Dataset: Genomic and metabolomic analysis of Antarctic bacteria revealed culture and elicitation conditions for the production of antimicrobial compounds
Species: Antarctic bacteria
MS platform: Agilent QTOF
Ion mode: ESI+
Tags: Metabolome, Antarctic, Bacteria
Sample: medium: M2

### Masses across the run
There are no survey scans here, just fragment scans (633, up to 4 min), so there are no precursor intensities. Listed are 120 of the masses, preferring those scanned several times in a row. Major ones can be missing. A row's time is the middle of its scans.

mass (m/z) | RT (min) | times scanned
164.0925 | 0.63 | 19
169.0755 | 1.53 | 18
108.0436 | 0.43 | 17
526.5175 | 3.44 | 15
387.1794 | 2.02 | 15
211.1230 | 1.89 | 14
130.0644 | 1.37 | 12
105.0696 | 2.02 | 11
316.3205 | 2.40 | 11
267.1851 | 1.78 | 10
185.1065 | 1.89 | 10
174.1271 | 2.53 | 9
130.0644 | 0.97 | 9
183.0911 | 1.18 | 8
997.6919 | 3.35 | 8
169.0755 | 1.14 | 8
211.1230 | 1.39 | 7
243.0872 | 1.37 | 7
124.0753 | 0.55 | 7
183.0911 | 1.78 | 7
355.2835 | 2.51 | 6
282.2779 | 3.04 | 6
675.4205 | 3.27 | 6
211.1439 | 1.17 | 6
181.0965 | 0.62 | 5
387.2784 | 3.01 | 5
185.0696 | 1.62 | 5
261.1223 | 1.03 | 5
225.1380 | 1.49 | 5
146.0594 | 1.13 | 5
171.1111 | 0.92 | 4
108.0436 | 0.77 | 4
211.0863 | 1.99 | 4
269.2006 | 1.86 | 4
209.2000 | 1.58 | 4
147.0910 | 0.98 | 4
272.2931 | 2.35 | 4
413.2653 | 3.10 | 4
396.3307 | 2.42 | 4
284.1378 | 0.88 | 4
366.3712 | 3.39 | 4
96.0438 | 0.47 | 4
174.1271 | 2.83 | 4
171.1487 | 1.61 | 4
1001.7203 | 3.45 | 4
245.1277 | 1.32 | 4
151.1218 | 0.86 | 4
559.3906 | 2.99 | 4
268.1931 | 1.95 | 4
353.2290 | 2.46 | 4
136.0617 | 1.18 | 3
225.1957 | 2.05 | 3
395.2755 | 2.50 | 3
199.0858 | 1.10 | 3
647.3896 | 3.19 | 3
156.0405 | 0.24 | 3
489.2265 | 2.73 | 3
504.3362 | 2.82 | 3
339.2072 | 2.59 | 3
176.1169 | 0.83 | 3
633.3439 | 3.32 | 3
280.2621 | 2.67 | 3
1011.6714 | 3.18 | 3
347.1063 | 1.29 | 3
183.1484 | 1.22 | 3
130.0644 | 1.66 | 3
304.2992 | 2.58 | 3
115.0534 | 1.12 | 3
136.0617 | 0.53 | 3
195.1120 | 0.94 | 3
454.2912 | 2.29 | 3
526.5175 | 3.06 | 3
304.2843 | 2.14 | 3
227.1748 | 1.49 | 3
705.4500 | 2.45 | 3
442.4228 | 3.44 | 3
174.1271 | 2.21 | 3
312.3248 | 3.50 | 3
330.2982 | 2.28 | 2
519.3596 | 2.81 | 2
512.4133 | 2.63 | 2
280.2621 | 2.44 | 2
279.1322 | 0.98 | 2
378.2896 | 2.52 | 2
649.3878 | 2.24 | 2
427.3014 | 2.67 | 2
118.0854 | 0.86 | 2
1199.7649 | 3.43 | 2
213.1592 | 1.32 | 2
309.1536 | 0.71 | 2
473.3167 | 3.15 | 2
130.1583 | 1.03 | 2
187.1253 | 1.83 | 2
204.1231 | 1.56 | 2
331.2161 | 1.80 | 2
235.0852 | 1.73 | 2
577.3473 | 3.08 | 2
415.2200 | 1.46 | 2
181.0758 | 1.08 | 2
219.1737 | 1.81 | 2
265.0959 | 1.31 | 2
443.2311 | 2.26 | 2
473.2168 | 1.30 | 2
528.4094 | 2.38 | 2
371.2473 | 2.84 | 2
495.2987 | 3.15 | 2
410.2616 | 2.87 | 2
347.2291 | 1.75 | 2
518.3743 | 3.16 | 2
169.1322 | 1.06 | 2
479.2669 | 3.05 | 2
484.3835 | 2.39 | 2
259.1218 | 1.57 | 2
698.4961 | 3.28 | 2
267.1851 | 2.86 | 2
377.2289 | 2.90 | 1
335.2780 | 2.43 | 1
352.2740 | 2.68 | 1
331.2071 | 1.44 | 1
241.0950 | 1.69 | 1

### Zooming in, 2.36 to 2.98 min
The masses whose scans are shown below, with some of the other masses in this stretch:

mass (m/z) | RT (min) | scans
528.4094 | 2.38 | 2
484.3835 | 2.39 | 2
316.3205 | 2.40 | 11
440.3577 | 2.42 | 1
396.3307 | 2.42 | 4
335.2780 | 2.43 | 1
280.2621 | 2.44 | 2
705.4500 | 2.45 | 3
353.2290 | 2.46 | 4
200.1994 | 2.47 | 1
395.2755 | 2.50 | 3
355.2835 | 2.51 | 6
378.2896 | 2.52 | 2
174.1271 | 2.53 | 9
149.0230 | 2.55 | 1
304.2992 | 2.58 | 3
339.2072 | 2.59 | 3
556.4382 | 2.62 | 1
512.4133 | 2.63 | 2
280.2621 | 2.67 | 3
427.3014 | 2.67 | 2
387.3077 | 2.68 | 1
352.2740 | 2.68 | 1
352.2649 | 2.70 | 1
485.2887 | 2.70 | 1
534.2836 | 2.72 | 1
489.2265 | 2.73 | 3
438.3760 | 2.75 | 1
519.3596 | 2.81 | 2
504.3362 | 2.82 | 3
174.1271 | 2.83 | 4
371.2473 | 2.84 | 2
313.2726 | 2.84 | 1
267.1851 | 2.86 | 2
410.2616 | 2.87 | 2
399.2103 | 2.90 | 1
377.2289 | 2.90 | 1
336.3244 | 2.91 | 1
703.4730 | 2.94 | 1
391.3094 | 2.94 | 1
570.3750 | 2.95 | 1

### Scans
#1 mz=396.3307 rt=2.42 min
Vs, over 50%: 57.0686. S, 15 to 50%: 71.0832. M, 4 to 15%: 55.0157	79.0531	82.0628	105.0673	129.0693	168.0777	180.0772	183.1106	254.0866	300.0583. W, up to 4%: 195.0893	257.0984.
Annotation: Likely formula C20H42O6 ([M+NH4]+, ion C20H46NO6+). (p = 0.72). Class: Organooxygen compounds. This scan alone may not settle the call.
Candidates for C20H42O6 [M+NH4]+, with the chance of each:
2-[2-[2-[2-(2-decoxyethoxy)ethoxy]ethoxy]ethoxy]ethanol, CCCCCCCCCCOCCOCCOCCOCCOCCO (27%)
CCCCCCC(C)CCOCCOCCOCCOCCOCCO (4%)
other (69%)

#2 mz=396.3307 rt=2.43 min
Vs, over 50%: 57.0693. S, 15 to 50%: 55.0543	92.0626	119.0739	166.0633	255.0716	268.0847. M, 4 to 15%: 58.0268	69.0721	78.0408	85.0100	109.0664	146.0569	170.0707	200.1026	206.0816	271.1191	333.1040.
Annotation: Likely formula C20H42O6 ([M+NH4]+, ion C20H46NO6+). (p = 0.71) Class: Organooxygen compounds. This scan alone may not settle the call.

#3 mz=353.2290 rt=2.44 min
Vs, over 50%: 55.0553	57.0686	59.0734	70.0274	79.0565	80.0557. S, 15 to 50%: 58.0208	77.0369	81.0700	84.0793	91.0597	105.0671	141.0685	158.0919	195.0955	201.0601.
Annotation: Low-mass fragments fit 84.0793 C5H10N+, 81.0700 C6H9+, 70.0274 C3H4NO+, 57.0686 C4H9+, 55.0553 C4H7+. Possible markers: 84.0793 (lysine or pipecolate immonium).

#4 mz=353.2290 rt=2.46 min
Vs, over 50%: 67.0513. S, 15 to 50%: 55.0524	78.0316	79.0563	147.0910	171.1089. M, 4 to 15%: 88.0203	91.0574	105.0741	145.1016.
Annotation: Tentative composition C20H33O5+. This scan alone may not settle the call. Much of the strong signal is not assigned to this ion.

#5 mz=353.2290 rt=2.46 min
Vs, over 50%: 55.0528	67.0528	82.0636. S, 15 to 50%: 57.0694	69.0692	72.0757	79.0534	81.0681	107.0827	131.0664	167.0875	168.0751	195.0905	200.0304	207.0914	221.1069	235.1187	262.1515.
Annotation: Tentative composition C20H33O5+. This scan alone may not settle the call.

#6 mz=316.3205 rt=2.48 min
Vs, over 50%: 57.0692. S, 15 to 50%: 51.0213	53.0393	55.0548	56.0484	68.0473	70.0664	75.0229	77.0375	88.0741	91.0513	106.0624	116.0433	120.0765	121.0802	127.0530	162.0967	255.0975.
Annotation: Assigned ions: 57.0692 C4H9+, 55.0548 C4H7+. Tentative composition C19H42NO2+.

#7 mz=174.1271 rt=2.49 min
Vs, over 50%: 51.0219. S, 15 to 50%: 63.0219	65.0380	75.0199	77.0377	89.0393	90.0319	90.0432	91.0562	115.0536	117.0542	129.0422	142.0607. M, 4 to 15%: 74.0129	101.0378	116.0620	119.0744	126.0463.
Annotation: Losses from the precursor: C3H9N to 115.0536. Fragments: 77.0377 C6H5+, 65.0380 C5H5+, 51.0219 C4H3+. Tentatively 2,2,4-Trimethyl-1,2-dihydroquinoline, CC1=CC(C)(C)Nc2ccccc21 (C12H15N, [M+H]+). (p = 0.54).
Candidates for C12H15N [M+H]+, with the chance of each:
2,2,4-Trimethyl-1,2-dihydroquinoline, CC1=CC(C)(C)Nc2ccccc21 (54%)
other (46%)

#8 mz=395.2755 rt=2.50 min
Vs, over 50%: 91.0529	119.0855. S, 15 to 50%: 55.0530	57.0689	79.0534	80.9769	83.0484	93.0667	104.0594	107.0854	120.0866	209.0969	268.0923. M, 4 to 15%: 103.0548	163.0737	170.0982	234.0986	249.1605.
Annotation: Tentative composition C23H39O5+. This scan alone may not settle the call. (p = 0.77).
Candidates for C23H38O5 [M+H]+, with the chance of each:
Gemeprost, CCCCC(C)(C)C(O)C=CC1C(O)CC(=O)C1CCCCC=CC(=O)OC (26%)
other (74%)

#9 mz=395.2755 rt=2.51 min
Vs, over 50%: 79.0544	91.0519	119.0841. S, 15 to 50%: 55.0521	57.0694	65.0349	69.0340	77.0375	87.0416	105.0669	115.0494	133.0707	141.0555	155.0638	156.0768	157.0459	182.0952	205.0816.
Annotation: Tentative composition C23H39O5+. This scan alone may not settle the call. Much of the strong signal is not assigned to this ion.

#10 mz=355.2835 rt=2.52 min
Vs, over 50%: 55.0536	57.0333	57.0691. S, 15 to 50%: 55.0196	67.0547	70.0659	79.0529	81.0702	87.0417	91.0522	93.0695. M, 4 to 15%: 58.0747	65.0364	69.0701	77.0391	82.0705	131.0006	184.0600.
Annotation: Low-mass fragments fit 70.0659 C4H8N+, 67.0547 C5H7+, 57.0691 C4H9+, 57.0333 C3H5O+, 55.0536 C4H7+. Possible markers: 70.0659 (proline immonium).

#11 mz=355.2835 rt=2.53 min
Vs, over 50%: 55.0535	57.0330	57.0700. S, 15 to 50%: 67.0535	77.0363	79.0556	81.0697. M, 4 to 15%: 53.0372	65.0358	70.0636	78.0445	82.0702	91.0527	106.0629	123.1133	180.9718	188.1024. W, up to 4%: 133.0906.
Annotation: Low-mass fragments fit 81.0697 C6H9+, 79.0556 C6H7+, 57.0700 C4H9+, 57.0330 C3H5O+, 55.0535 C4H7+.

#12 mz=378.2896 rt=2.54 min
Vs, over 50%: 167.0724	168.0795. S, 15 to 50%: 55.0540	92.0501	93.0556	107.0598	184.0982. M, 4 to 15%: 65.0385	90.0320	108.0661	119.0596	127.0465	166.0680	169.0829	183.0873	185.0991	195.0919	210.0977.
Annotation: Low-mass fragments fit 92.0501 C6H6N+, 65.0385 C5H5+, 55.0540 C4H7+.

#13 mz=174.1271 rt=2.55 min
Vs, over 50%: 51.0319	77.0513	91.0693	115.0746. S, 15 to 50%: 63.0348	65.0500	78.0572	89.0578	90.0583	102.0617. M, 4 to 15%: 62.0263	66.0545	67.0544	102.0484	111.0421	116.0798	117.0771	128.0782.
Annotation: The ion is C12H16N+. This scan alone may not settle the call. Much of the strong signal is not assigned to this ion.

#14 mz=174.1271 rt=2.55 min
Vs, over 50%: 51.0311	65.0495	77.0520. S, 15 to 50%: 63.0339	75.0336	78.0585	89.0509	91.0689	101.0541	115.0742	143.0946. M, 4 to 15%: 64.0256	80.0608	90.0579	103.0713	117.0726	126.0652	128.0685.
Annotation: The ion is C12H16N+. This scan alone may not settle the call. Much of the strong signal is not assigned to this ion.

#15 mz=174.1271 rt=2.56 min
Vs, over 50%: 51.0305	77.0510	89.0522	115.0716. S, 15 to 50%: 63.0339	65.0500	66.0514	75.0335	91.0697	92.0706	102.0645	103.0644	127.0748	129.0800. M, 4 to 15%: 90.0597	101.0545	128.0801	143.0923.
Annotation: The ion is C12H16N+. This scan alone may not settle the call. Much of the strong signal is not assigned to this ion.

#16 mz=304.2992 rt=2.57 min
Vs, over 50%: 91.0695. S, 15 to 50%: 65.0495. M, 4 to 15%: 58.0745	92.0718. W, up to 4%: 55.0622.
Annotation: The ion is C21H38N+. Much of the strong signal is not assigned to this ion.

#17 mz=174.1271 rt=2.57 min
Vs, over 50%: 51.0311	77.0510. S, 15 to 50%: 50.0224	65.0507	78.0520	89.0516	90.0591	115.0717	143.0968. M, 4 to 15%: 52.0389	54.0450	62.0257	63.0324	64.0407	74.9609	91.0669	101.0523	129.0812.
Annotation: The ion is C12H16N+. This scan alone may not settle the call. Much of the strong signal is not assigned to this ion.

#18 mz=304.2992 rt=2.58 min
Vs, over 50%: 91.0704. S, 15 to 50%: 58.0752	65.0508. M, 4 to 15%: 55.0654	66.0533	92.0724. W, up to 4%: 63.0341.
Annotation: The ion is C21H38N+. Much of the strong signal is not assigned to this ion.

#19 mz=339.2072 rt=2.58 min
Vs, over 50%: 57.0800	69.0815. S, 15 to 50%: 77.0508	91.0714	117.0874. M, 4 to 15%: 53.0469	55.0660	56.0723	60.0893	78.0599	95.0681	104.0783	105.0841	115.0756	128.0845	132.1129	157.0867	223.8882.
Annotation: Tentative composition C21H27N2O2+. This scan alone may not settle the call. Much of the strong signal is not assigned to this ion.

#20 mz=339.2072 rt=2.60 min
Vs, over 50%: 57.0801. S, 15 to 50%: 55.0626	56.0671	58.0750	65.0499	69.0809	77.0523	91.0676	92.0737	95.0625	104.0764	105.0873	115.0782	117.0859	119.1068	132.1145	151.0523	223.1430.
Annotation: Tentative composition C21H27N2O2+. This scan alone may not settle the call. Much of the strong signal is not assigned to this ion.

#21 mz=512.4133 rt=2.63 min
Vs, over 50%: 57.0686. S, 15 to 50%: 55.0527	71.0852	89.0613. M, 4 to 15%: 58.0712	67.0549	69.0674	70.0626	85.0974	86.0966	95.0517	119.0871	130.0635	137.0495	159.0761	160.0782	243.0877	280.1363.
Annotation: Fragments: 71.0852 C5H11+, 67.0549 C5H7+, 57.0686 C4H9+, 55.0527 C4H7+. Likely formula C26H54O8 ([M+NH4]+, ion C26H58NO8+). (p = 0.75).
Candidates for C26H54O8 [M+NH4]+, with the chance of each:
Dodecylheptaglycol, CCCCCCCCCCCCOCCOCCOCCOCCOCCOCCOCCO (44%)
other (56%)

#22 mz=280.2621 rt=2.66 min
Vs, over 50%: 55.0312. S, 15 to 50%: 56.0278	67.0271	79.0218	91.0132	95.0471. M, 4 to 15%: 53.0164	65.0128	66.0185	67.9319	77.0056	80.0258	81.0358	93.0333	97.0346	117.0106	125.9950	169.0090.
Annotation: Tentative composition C18H34NO+. Much of the strong signal is not assigned to this ion.

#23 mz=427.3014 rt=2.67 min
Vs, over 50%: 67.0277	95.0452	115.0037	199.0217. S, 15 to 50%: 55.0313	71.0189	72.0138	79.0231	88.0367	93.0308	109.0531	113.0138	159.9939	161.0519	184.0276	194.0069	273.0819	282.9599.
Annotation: Low-mass fragments fit 67.0277 C3H3N2+.

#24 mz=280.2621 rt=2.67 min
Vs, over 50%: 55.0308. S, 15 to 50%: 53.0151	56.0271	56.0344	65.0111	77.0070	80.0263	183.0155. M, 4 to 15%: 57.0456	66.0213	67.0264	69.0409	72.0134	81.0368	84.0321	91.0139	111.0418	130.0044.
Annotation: The ion is C18H34NO+. This scan alone may not settle the call. Much of the strong signal is not assigned to this ion.

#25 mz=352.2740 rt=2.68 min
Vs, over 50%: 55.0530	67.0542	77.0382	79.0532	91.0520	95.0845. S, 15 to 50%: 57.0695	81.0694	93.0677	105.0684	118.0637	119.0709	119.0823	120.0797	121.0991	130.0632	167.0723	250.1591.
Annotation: Low-mass fragments fit 67.0542 C5H7+, 57.0695 C4H9+, 55.0530 C4H7+. Tentative formulas, best first: C23H34N3+ 0.18.

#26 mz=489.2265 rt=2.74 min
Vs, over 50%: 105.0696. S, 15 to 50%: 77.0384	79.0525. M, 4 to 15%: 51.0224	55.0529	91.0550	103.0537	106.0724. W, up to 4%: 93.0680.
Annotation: Low-mass fragments fit 105.0696 C8H9+, 55.0529 C4H7+.

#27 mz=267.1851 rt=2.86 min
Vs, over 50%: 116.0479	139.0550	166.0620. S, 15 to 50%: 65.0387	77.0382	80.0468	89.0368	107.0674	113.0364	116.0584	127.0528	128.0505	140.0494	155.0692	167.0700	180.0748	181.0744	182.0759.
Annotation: Assigned product ions: 181.0744 C12H9N2+, 140.0494 C10H6N+, 139.0550 C11H7+, 128.0505 C9H6N+, 116.0479 C8H6N+, 89.0368 C7H5+. Tentative composition C18H23N2+. Much of the strong signal is not assigned to this ion.

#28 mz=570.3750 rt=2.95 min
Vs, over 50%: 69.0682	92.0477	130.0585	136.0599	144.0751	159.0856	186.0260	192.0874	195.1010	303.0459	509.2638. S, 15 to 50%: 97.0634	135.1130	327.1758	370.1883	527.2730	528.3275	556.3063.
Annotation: Losses from the precursor: C3H6 to 528.3275. Low-mass fragments fit 69.0682 C5H9+.

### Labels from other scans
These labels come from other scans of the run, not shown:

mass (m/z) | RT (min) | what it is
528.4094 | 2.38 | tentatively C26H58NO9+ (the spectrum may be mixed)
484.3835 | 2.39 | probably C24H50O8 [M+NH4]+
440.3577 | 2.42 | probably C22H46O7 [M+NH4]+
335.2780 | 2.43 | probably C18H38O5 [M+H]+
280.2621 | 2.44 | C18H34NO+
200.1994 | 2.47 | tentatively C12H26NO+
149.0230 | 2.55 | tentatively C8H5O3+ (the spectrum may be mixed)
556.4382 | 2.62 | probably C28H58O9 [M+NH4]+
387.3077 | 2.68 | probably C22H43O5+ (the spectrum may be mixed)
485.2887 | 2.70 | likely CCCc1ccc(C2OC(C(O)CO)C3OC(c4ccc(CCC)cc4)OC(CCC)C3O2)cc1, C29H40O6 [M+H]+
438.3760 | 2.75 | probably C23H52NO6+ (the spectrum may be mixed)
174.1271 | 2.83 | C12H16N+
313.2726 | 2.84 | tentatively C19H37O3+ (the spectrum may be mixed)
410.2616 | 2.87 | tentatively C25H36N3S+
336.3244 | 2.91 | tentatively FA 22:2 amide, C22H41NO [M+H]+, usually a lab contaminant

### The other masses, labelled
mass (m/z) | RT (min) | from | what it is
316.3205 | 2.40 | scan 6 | tentatively C19H42NO2+
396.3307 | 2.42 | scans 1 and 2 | probably C20H42O6 [M+NH4]+
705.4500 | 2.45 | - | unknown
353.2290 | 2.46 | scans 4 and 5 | tentatively C20H33O5+ (the spectrum may be mixed)
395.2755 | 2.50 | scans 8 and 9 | tentatively C23H39O5+
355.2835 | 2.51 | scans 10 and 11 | unknown
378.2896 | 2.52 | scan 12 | unknown
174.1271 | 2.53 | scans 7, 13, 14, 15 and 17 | tentatively 2,2,4-Trimethyl-1,2-dihydroquinoline, C12H15N [M+H]+, usually a lab contaminant
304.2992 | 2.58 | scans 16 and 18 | probably C21H38N+ (the spectrum may be mixed)
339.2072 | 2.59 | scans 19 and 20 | tentatively C21H27N2O2+ (the spectrum may be mixed)
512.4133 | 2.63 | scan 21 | probably C26H54O8 [M+NH4]+
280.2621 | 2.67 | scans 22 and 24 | tentatively C18H34NO+ (the spectrum may be mixed)
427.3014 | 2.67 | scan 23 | unknown
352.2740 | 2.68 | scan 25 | unknown
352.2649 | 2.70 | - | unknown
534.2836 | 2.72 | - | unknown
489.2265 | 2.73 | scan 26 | unknown
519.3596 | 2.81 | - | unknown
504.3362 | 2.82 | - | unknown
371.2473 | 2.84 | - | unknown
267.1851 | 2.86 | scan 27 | tentatively C18H23N2+ (the spectrum may be mixed)
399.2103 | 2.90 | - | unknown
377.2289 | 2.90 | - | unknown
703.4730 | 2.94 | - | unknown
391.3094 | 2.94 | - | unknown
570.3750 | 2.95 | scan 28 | unknown